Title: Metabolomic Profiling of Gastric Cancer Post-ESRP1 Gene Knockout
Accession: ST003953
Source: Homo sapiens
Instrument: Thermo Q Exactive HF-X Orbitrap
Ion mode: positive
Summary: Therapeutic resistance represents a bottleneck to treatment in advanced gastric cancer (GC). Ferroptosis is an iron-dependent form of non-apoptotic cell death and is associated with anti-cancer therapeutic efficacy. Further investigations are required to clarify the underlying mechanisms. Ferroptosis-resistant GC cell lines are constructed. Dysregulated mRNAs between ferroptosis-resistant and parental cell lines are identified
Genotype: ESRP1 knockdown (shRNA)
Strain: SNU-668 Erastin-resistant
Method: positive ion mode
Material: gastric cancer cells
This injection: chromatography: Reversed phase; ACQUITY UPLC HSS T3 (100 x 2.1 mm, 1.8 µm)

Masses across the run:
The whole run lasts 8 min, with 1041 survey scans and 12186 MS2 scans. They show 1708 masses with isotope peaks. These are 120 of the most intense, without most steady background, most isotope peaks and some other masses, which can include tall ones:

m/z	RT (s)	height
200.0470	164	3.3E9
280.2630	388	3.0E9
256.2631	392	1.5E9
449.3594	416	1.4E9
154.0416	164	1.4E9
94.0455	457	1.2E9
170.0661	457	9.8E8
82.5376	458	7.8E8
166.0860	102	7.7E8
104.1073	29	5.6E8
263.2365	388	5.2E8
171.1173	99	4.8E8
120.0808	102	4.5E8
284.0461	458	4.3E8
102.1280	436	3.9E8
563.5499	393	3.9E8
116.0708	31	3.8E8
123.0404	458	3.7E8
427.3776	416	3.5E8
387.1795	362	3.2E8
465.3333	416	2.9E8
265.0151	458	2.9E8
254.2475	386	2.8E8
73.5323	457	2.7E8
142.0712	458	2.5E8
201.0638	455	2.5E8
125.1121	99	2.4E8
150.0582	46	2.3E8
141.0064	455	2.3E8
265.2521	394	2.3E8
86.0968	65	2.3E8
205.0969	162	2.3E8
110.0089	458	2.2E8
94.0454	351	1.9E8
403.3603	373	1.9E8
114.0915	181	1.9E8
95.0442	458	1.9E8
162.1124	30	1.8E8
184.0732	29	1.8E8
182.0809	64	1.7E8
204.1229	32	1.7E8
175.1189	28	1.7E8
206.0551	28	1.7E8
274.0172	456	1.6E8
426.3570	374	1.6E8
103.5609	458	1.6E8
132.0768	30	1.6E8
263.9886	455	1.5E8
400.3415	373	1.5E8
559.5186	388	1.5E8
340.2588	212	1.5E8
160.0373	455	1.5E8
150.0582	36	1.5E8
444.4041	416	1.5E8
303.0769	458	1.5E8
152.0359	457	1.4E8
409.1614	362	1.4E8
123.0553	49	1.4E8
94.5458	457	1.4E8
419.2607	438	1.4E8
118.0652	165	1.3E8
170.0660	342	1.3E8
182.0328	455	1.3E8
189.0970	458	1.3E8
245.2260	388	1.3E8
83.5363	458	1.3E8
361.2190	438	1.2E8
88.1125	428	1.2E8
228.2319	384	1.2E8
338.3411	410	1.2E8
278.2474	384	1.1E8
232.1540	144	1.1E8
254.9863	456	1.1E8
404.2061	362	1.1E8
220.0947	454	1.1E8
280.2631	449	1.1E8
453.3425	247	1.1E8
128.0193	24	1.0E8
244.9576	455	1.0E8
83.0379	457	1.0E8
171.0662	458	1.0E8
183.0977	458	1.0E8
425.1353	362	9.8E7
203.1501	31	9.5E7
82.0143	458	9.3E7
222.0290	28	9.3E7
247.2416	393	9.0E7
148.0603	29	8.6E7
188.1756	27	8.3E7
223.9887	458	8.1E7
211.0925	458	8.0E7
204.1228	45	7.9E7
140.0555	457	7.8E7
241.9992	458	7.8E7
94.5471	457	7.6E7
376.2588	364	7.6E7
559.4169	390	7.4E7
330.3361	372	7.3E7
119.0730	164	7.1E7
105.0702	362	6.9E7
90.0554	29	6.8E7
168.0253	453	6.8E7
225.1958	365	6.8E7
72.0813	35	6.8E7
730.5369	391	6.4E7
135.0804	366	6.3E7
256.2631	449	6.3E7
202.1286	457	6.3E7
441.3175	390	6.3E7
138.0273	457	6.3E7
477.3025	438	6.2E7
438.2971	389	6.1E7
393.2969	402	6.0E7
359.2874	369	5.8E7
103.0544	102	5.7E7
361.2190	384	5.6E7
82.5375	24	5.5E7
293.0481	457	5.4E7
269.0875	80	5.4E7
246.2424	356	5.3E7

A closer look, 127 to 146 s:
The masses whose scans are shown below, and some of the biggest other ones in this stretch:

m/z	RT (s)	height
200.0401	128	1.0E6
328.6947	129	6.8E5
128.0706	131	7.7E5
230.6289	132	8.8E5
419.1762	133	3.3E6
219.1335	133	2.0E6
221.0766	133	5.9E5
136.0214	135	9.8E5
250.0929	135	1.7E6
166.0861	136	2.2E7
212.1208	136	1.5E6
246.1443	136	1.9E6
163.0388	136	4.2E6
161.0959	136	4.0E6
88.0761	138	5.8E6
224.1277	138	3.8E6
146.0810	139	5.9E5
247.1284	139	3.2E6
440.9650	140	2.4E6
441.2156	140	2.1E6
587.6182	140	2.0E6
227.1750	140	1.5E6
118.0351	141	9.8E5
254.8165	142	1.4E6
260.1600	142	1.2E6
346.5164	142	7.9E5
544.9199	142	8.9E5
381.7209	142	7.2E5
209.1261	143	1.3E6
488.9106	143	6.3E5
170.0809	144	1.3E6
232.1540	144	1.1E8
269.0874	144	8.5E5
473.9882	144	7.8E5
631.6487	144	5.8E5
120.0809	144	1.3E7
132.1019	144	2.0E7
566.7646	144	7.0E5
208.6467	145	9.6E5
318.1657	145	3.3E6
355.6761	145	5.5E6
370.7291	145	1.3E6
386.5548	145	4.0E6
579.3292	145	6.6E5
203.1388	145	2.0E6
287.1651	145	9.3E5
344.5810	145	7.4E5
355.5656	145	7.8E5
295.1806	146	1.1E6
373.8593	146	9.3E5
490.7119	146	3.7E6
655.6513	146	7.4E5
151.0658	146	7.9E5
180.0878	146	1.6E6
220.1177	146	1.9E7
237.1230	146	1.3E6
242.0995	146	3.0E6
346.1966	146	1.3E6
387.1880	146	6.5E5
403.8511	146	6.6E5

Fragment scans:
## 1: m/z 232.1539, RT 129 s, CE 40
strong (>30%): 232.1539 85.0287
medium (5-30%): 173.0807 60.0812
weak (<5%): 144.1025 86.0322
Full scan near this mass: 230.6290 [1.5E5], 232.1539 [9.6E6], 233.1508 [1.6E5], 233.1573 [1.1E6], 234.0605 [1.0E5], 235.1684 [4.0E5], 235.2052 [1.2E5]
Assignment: CAR 4:0, C11H21NO4, [M+H]+ (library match). Compound class: acylcarnitine.
Assigned peaks:
- 232.1539 C11H22NO4+ (precursor)
- 173.0807 C8H13O4+ loss of C3H9N
- 144.1025 C7H14NO2+ loss of C4H8O2
- 85.0287 C4H5O2+ loss of C7H17NO2
- 60.0812 C3H10N+ loss of C8H12O4

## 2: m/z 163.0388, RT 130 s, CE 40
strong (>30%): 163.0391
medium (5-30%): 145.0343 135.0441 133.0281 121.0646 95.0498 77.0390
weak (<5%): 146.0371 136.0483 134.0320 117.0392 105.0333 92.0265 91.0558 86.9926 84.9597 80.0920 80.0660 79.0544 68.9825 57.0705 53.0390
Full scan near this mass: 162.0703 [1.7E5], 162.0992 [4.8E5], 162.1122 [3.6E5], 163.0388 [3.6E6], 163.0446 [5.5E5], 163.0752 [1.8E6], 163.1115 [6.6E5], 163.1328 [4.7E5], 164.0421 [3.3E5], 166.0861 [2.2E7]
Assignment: Ion formula C9H7O3+; adduct and structure open. Estimated probability 1.00.
Possible structures (probability):
- 4-Methylphthalic anhydride, Cc1ccc2c(c1)C(=O)OC2=O as [M+H]+ (0.18)
- 3-Methylphthalic anhydride, Cc1cccc2c1C(=O)OC2=O as [M+H]+ (0.04)
- 3-hydroxy-4-methoxy-3H-2-benzofuran-1-one, COc1cccc2c1C(O)OC2=O as [M+H-H2O]+ (0.04)
- something else (0.74)
Assigned peaks:
- 163.0391 C9H7O3+ (precursor)
- 135.0441 C8H7O2+ loss of CO
- 133.0281 C8H5O2+ loss of CH2O
- 105.0333 C7H5O+ loss of C2H2O2
- 79.0544 C6H7+ loss of C3O3
- 77.0390 C6H5+ loss of C3H2O3

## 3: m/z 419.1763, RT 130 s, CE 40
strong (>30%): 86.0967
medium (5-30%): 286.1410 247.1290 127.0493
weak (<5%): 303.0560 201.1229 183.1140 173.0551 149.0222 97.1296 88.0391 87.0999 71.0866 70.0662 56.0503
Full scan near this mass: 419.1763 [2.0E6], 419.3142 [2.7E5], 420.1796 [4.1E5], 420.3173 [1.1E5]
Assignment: C16H27N4O9+; most likely C16H26N4O9 as [M+H]+. No structure assigned. Estimated probability 0.99. Class: Polypeptides.
Possible structures for C16H26N4O9 [M+H]+ (probability):
- CC(C)CC(NC(=O)C(CC(=O)O)NC(=O)CN)C(=O)NC(CC(=O)O)C(=O)O (in silico) (0.07)
- CC(C)CC(NC(=O)CNC(=O)C(N)CC(=O)O)C(=O)NC(CC(=O)O)C(=O)O (in silico) (0.04)
- CCC(C)C(NC(=O)C(CC(=O)O)NC(=O)CN)C(=O)NC(CC(=O)O)C(=O)O (in silico) (0.03)
- something else (0.86)
Assigned peaks:
- 286.1410 C12H20N3O5+ loss of C4H7NO4
- 247.1290 C10H19N2O5+ loss of C6H8N2O4
- 88.0391 C3H6NO2+
- 86.0967 C5H12N+

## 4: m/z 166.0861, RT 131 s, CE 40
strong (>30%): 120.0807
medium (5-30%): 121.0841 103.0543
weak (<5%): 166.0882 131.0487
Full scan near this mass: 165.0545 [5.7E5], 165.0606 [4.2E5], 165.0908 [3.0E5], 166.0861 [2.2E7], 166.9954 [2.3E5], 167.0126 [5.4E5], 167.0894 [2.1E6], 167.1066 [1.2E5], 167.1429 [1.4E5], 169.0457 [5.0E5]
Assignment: [M+H]+ of Phenylalanine (C9H11NO2); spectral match. OC(=O)C(N)Cc1ccccc1.
Assigned peaks:
- 166.0882 C9H12NO2+ (precursor)
- 131.0487 C9H7O+ loss of H2O + NH3
- 120.0807 C8H10N+ loss of CH2O2
- 103.0543 C8H7+ loss of CH5NO2

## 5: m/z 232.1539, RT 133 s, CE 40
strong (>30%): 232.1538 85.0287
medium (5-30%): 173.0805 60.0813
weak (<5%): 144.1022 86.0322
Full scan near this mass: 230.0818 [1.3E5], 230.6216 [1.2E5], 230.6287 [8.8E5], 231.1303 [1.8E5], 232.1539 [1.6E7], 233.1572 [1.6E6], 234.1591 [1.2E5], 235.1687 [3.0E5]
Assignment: [M+H]+ of CAR 4:0, C11H21NO4; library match, given at the level the spectrum supports.
Assigned peaks:
- 232.1538 C11H22NO4+ (precursor)
- 173.0805 C8H13O4+ loss of C3H9N
- 144.1022 C7H14NO2+ loss of C4H8O2
- 85.0287 C4H5O2+ loss of C7H17NO2
- 60.0813 C3H10N+ loss of C8H12O4

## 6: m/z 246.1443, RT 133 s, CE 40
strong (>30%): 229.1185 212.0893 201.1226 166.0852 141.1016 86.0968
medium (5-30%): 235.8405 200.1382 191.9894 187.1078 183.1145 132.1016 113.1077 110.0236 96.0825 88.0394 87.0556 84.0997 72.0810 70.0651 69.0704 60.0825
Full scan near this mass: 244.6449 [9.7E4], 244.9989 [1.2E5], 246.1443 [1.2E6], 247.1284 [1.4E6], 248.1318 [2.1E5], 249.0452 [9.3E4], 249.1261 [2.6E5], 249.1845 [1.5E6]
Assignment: C10H20N3O4+; most likely C10H19N3O4 as [M+H]+. No structure assigned. Estimated probability 0.95.
Possible structures for C10H19N3O4 [M+H]+ (probability):
- Asparaginyl-Isoleucine, CCC(C)C(NC(=O)C(N)CC(N)=O)C(=O)O (0.18)
- Asn-Leu, CC(C)CC(NC(=O)C(N)CC(N)=O)C(=O)O (0.04)
- something else (0.78)
Assigned peaks:
- 229.1185 C10H17N2O4+ loss of NH3
- 201.1226 C9H17N2O3+ loss of CH3NO
- 187.1078 C8H15N2O3+ loss of C2H5NO
- 141.1016 C7H13N2O+ loss of C3H7NO3
- 132.1016 C6H14NO2+ loss of C4H6N2O2
- 113.1077 C6H13N2+ loss of C4H7NO4
- 110.0236 C5H4NO2+
- 88.0394 C3H6NO2+ loss of C7H14N2O2
- 87.0556 C3H7N2O+ loss of C7H13NO3
- 86.0968 C5H12N+ loss of C5H8N2O4
- 72.0810 C4H10N+ loss of C6H10N2O4
- 70.0651 C4H8N+ loss of C6H12N2O4
- 69.0704 C5H9+ loss of C5H11N3O4

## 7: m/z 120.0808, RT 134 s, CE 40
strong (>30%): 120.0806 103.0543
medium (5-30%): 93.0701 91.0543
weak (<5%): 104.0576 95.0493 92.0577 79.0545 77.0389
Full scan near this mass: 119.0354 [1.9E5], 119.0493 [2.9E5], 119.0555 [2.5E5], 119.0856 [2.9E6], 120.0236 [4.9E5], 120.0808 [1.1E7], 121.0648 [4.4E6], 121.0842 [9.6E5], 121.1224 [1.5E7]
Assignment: Ion formula C8H10N+; adduct and structure open. Possibly formed in the source. Estimated probability 1.00.
Assigned peaks:
- 120.0806 C8H10N+ (precursor)
- 103.0543 C8H7+ loss of NH3
- 93.0701 C7H9+ loss of HCN
- 91.0543 C7H7+ loss of CH3N
- 77.0389 C6H5+ loss of C2H5N

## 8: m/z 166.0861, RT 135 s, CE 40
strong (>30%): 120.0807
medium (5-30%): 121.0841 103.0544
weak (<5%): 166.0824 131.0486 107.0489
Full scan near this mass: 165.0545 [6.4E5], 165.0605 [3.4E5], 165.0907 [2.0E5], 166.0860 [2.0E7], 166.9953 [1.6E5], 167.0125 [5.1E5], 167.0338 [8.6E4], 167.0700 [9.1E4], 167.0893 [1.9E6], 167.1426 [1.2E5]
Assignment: C9H11NO2, seen as [M+H]+. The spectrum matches Phenylalanine, NC(Cc1ccccc1)C(=O)O (MSI level 2).
Assigned peaks:
- 131.0486 C9H7O+ loss of H2O + NH3
- 120.0807 C8H10N+ loss of CH2O2
- 107.0489 C7H7O+ loss of C2H5NO
- 103.0544 C8H7+ loss of CH5NO2

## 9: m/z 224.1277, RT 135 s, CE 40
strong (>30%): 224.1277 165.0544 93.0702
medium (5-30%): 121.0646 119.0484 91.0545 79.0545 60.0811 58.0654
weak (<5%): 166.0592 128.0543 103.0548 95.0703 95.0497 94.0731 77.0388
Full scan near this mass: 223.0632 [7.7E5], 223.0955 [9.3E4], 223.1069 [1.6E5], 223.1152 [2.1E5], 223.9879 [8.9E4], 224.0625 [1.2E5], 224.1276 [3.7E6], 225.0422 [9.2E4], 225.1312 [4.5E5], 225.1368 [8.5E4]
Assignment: Ion formula C12H18NO3+; adduct and structure open. Estimated probability 1.00.
Possible structures for C12H18NO3 [M]+ (probability):
- tyrosine betaine, C[N+](C)(C)C(Cc1ccc(O)cc1)C(=O)O (0.10)
- C[N+](C)(C)CC(OC(=O)O)c1ccccc1 (in silico) (0.05)
- something else (0.85)
Assigned peaks:
- 224.1277 C12H18NO3+ (precursor)
- 165.0544 C9H9O3+ loss of C3H9N
- 121.0646 C8H9O+ loss of C4H9NO2
- 119.0484 C8H7O+ loss of C4H11NO2
- 95.0497 C6H7O+ loss of C6H11NO2
- 93.0702 C7H9+ loss of C5H9NO3
- 91.0545 C7H7+ loss of C5H11NO3
- 79.0545 C6H7+ loss of C6H11NO3
- 77.0388 C6H5+ loss of C6H13NO3
- 60.0811 C3H10N+ loss of C9H8O3
- 58.0654 C3H8N+ loss of C9H10O3

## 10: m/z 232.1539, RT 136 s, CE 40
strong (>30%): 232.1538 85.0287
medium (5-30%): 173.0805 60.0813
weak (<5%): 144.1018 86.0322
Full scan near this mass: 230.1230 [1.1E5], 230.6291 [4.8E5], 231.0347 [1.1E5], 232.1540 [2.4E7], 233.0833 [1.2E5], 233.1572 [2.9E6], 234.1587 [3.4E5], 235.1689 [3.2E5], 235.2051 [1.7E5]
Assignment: C11H21NO4, seen as [M+H]+: CAR 4:0.
Assigned peaks:
- 232.1538 C11H22NO4+ (precursor)
- 173.0805 C8H13O4+ loss of C3H9N
- 144.1018 C7H14NO2+ loss of C4H8O2
- 85.0287 C4H5O2+ loss of C7H17NO2
- 60.0813 C3H10N+ loss of C8H12O4

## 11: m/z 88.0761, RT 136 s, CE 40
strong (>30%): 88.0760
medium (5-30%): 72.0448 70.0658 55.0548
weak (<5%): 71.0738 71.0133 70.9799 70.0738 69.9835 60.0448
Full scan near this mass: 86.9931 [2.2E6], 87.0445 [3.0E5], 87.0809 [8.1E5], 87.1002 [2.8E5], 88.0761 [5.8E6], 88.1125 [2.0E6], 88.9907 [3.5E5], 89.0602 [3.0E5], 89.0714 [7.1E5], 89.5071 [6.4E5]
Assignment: Ion formula C4H10NO+; adduct and structure open. Estimated probability 0.92.
Possible structures for C4H9NO [M+H]+ (probability):
- Isobutyramide, CC(C)C(N)=O (0.34)
- Dimethylacetamide, CC(=O)N(C)C (0.17)
- Butyramide, CCCC(N)=O (0.13)
- 2-amino-2-methylcyclopropan-1-ol, CC1(N)CC1O (0.04)
- butanal oxime, CCCC=NO (0.04)
- something else (0.28)
Assigned peaks:
- 88.0760 C4H10NO+ (precursor)
- 72.0448 C3H6NO+ loss of CH4
- 70.0658 C4H8N+ loss of H2O
- 60.0448 C2H6NO+ loss of C2H4

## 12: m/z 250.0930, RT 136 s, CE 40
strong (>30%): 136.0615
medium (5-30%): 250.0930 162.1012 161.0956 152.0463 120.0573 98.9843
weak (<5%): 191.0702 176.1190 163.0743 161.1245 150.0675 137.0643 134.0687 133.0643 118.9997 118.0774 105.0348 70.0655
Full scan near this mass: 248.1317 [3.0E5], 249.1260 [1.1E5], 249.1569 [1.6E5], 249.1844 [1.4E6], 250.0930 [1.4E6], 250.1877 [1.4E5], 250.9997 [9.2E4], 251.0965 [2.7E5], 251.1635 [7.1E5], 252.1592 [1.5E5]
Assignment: Tentative formulas, best first: C10H12N5O3+ 0.75. Top candidate: [M+H]+ of C10H11N5O3. Assuming C10H12N5O3+: assigned product ions: 152.0463 C6H6N3O2+, 136.0615 C5H6N5+.

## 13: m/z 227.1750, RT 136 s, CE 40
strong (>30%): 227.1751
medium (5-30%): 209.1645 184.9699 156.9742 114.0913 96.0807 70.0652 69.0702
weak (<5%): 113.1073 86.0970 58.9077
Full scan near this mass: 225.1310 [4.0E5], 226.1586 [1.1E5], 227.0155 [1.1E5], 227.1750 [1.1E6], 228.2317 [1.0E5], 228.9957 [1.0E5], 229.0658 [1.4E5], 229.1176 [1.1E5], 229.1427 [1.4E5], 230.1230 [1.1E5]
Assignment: Ion formula C12H23N2O2+; adduct and structure open. Estimated probability 0.99.
Assigned peaks:
- 227.1751 C12H23N2O2+ (precursor)
- 209.1645 C12H21N2O+ loss of H2O
- 114.0913 C6H12NO+ loss of C6H11NO
- 113.1073 C6H13N2+ loss of C6H10O2
- 96.0807 C6H10N+ loss of C6H13NO2
- 86.0970 C5H12N+ loss of C7H11NO2
- 70.0652 C4H8N+ loss of C8H15NO2
- 69.0702 C5H9+ loss of C7H14N2O2

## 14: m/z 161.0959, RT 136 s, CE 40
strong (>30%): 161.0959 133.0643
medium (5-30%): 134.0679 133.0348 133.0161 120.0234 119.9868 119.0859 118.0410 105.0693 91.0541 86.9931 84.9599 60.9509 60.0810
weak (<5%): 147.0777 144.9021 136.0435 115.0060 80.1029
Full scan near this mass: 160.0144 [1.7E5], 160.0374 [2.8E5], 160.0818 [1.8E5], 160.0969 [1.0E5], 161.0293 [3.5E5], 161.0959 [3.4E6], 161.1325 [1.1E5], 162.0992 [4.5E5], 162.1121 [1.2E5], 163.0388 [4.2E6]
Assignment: Ion formula C11H13O+; adduct and structure open. Possibly formed in the source. Estimated probability 0.98.
Assigned peaks:
- 161.0959 C11H13O+ (precursor)
- 133.0643 C9H9O+ loss of C2H4
- 119.0859 C9H11+ loss of C2H2O
- 105.0693 C8H9+ loss of C3H4O
- 91.0541 C7H7+ loss of C4H6O

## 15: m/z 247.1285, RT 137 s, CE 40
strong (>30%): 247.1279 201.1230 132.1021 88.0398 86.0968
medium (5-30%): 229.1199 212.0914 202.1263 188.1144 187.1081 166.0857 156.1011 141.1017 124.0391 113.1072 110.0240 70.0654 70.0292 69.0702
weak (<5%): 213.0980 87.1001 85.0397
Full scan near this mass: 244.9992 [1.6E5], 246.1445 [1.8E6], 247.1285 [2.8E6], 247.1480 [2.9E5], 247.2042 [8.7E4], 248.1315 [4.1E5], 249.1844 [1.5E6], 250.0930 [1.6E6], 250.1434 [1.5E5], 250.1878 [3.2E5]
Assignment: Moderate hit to aspartylleucine, CC(C)CC(NC(=O)C(N)CC(=O)O)C(=O)O; C10H18N2O5 as [M+H]+. The formula is firmer than the structure. (Carboxylic acids and derivatives).
Assigned peaks:
- 247.1279 C10H19N2O5+ (precursor)
- 212.0914 C10H14NO4+ loss of H2O + NH3
- 201.1230 C9H17N2O3+ loss of CH2O2
- 187.1081 C8H15N2O3+ loss of C2H4O2
- 166.0857 C9H12NO2+
- 156.1011 C8H14NO2+ loss of C2H5NO3
- 141.1017 C7H13N2O+ loss of C3H6O4
- 132.1021 C6H14NO2+ loss of C4H5NO3
- 124.0391 C6H6NO2+
- 113.1072 C6H13N2+ loss of C4H6O5
- 110.0240 C5H4NO2+
- 88.0398 C3H6NO2+ loss of C7H13NO3
- 86.0968 C5H12N+ loss of C5H7NO5
- 85.0397 C3H5N2O+ loss of C7H14O4
- 70.0654 C4H8N+ loss of C6H11NO5
- 70.0292 C3H4NO+ loss of C7H15NO4
- 69.0702 C5H9+ loss of C5H10N2O5

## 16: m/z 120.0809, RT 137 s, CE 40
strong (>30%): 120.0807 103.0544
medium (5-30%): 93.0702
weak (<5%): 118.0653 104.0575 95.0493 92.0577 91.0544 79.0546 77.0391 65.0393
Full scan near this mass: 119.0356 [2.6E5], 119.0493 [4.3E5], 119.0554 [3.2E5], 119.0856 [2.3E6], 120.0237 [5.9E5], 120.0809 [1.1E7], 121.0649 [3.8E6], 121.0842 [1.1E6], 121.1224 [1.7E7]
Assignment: Ion formula C8H10N+; adduct and structure open. Possibly formed in the source. Estimated probability 1.00.
Assigned peaks:
- 120.0807 C8H10N+ (precursor)
- 103.0544 C8H7+ loss of NH3
- 93.0702 C7H9+ loss of HCN
- 91.0544 C7H7+ loss of CH3N
- 77.0391 C6H5+ loss of C2H5N

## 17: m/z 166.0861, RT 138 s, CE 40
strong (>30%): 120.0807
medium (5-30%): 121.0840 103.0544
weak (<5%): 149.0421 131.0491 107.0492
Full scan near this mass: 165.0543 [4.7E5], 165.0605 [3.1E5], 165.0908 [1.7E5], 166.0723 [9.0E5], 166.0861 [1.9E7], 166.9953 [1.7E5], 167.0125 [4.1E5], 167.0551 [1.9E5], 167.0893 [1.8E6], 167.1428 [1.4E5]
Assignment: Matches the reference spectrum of Phenylalanine. Formula C9H11NO2, ion [M+H]+, structure NC(Cc1ccccc1)C(=O)O.
Assigned peaks:
- 131.0491 C9H7O+ loss of H2O + NH3
- 120.0807 C8H10N+ loss of CH2O2
- 107.0492 C7H7O+ loss of C2H5NO
- 103.0544 C8H7+ loss of CH5NO2

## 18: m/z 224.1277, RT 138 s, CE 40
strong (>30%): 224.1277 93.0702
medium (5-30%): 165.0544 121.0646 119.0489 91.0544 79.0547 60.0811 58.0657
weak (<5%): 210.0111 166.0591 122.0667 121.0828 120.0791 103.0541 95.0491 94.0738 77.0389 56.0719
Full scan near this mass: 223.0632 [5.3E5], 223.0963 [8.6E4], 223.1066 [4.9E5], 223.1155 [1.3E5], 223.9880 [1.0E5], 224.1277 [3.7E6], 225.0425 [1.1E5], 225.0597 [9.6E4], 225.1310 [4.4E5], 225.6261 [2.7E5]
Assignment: Ion formula C12H18NO3+; adduct and structure open. Estimated probability 1.00.
Possible structures for C12H18NO3 [M]+ (probability):
- tyrosine betaine, C[N+](C)(C)C(Cc1ccc(O)cc1)C(=O)O (0.10)
- C[N+](C)(C)CC(OC(=O)O)c1ccccc1 (in silico) (0.05)
- something else (0.85)
Assigned peaks:
- 224.1277 C12H18NO3+ (precursor)
- 165.0544 C9H9O3+ loss of C3H9N
- 121.0646 C8H9O+ loss of C4H9NO2
- 119.0489 C8H7O+ loss of C4H11NO2
- 103.0541 C8H7+ loss of C4H11NO3
- 95.0491 C6H7O+ loss of C6H11NO2
- 93.0702 C7H9+ loss of C5H9NO3
- 91.0544 C7H7+ loss of C5H11NO3
- 79.0547 C6H7+ loss of C6H11NO3
- 77.0389 C6H5+ loss of C6H13NO3
- 60.0811 C3H10N+ loss of C9H8O3
- 58.0657 C3H8N+ loss of C9H10O3

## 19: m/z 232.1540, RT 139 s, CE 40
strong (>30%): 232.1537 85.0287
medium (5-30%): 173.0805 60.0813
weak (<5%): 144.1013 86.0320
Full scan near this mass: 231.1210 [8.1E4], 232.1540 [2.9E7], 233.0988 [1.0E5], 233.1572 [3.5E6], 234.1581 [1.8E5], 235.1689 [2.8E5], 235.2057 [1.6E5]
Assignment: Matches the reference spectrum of CAR 4:0: C11H21NO4, ion [M+H]+.
Assigned peaks:
- 232.1537 C11H22NO4+ (precursor)
- 173.0805 C8H13O4+ loss of C3H9N
- 144.1013 C7H14NO2+ loss of C4H8O2
- 85.0287 C4H5O2+ loss of C7H17NO2
- 60.0813 C3H10N+ loss of C8H12O4

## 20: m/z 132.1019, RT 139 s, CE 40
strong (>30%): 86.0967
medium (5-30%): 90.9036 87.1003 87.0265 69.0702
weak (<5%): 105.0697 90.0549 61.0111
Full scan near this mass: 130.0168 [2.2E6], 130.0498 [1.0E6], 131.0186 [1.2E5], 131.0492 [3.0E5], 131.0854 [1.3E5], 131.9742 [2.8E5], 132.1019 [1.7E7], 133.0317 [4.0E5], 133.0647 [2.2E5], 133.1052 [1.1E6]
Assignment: Ion formula C6H14NO2+; adduct and structure open. Estimated probability 1.00. Class: Carboxylic acids and derivatives. Possibly formed in the source.
Assigned peaks:
- 86.0967 C5H12N+ loss of CH2O2
- 69.0702 C5H9+ loss of CH5NO2

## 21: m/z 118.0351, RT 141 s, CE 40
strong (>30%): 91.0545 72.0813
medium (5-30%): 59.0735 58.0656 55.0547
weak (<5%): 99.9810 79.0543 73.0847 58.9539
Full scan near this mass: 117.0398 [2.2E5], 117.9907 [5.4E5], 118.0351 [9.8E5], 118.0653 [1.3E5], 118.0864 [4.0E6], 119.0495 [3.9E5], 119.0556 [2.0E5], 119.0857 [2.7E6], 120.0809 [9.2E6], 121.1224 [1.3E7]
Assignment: Unassigned. The spectrum may be mixed.

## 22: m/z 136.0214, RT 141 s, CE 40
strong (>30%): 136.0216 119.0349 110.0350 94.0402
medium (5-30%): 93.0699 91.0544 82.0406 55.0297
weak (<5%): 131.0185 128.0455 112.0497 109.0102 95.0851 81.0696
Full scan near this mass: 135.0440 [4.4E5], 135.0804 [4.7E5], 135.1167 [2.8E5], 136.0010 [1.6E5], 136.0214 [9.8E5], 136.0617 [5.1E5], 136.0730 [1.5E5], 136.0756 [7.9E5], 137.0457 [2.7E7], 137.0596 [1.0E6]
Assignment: Ion formula probably C7H6NS+. This spectrum alone may not be enough to confirm it. Some main peaks are unassigned, so the spectrum may be mixed. The spectrum may be mixed.

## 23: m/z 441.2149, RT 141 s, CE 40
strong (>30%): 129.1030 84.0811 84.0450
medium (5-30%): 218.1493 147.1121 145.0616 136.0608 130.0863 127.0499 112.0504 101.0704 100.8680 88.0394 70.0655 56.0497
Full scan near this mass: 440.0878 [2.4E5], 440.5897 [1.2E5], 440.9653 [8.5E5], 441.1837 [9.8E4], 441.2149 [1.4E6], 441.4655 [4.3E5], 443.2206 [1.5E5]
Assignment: By mass alone: 130.0863 C6H12NO2+, 129.1030 C6H13N2O+, 127.0499 C5H7N2O2+, 112.0504 C4H6N3O+, 88.0394 C3H6NO2+, 84.0811 C5H10N+, 84.0450 C4H6NO+, 70.0655 C4H8N+, 56.0497 C3H6N+. The spectrum may be mixed.

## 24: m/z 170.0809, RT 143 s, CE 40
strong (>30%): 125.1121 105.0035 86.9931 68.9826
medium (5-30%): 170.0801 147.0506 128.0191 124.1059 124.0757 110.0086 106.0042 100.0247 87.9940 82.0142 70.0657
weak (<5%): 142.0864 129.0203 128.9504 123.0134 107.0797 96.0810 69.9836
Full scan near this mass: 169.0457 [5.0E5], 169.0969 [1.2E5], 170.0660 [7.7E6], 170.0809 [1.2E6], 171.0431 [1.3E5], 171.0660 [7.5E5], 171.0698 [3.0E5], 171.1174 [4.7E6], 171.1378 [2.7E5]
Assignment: Ion formula probably C8H12NO3+. This spectrum alone may not be enough to confirm it. Some main peaks are unassigned, so the spectrum may be mixed. The spectrum may be mixed.

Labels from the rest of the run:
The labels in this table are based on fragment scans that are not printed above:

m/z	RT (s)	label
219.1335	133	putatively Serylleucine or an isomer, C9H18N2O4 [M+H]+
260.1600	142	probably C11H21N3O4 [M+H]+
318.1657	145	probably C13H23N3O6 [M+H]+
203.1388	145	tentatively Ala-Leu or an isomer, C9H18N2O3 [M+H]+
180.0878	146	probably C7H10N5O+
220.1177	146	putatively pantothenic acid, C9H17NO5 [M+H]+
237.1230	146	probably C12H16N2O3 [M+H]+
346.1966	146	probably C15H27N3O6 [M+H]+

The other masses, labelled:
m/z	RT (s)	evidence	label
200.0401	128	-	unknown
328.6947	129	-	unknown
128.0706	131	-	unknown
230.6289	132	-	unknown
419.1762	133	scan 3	probably C16H26N4O9 [M+H]+
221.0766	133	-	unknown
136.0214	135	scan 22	tentatively C7H6NS+ (the spectrum may be mixed)
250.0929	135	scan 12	unknown
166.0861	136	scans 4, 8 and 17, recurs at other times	putatively Phenylalanine, C9H11NO2 [M+H]+ (perhaps background, or a peak's tail)
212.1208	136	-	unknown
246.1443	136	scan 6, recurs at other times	probably C10H19N3O4 [M+H]+ (perhaps background, or a peak's tail)
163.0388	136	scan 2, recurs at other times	C9H7O3+ (perhaps background, or a peak's tail)
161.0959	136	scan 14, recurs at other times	C11H13O+ (perhaps background, or a peak's tail)
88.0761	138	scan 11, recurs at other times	C4H10NO+ (perhaps background, or a peak's tail)
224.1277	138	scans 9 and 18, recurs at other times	C12H18NO3+ (perhaps background, or a peak's tail)
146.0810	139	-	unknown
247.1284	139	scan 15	tentatively aspartylleucine or an isomer, C10H18N2O5 [M+H]+
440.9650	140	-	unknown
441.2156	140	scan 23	unknown
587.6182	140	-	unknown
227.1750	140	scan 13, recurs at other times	C12H23N2O2+ (perhaps background, or a peak's tail)
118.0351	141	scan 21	unknown
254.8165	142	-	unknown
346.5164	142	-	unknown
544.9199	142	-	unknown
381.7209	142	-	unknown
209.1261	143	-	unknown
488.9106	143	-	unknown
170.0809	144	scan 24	tentatively C8H12NO3+ (the spectrum may be mixed)
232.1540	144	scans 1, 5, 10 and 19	putatively CAR 4:0, C11H21NO4 [M+H]+
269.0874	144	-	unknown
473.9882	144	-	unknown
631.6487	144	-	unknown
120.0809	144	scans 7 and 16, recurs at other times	C8H10N+ (perhaps background, or a peak's tail)
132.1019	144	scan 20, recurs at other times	C6H14NO2+ (perhaps background, or a peak's tail)
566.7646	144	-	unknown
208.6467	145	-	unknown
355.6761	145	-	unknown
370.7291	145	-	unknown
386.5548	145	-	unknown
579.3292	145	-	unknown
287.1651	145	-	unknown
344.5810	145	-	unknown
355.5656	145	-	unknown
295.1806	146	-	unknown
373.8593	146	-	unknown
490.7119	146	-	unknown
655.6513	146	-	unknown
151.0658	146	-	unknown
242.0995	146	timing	probably [M+Na]+ of the molecule that gives 220.1177 (putatively pantothenic acid)
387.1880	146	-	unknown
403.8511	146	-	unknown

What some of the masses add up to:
- At 146 s, 2 masses probably come from one molecule, putatively pantothenic acid (C9H17NO5): 220.1177 [M+H]+ and 242.0995 [M+Na]+.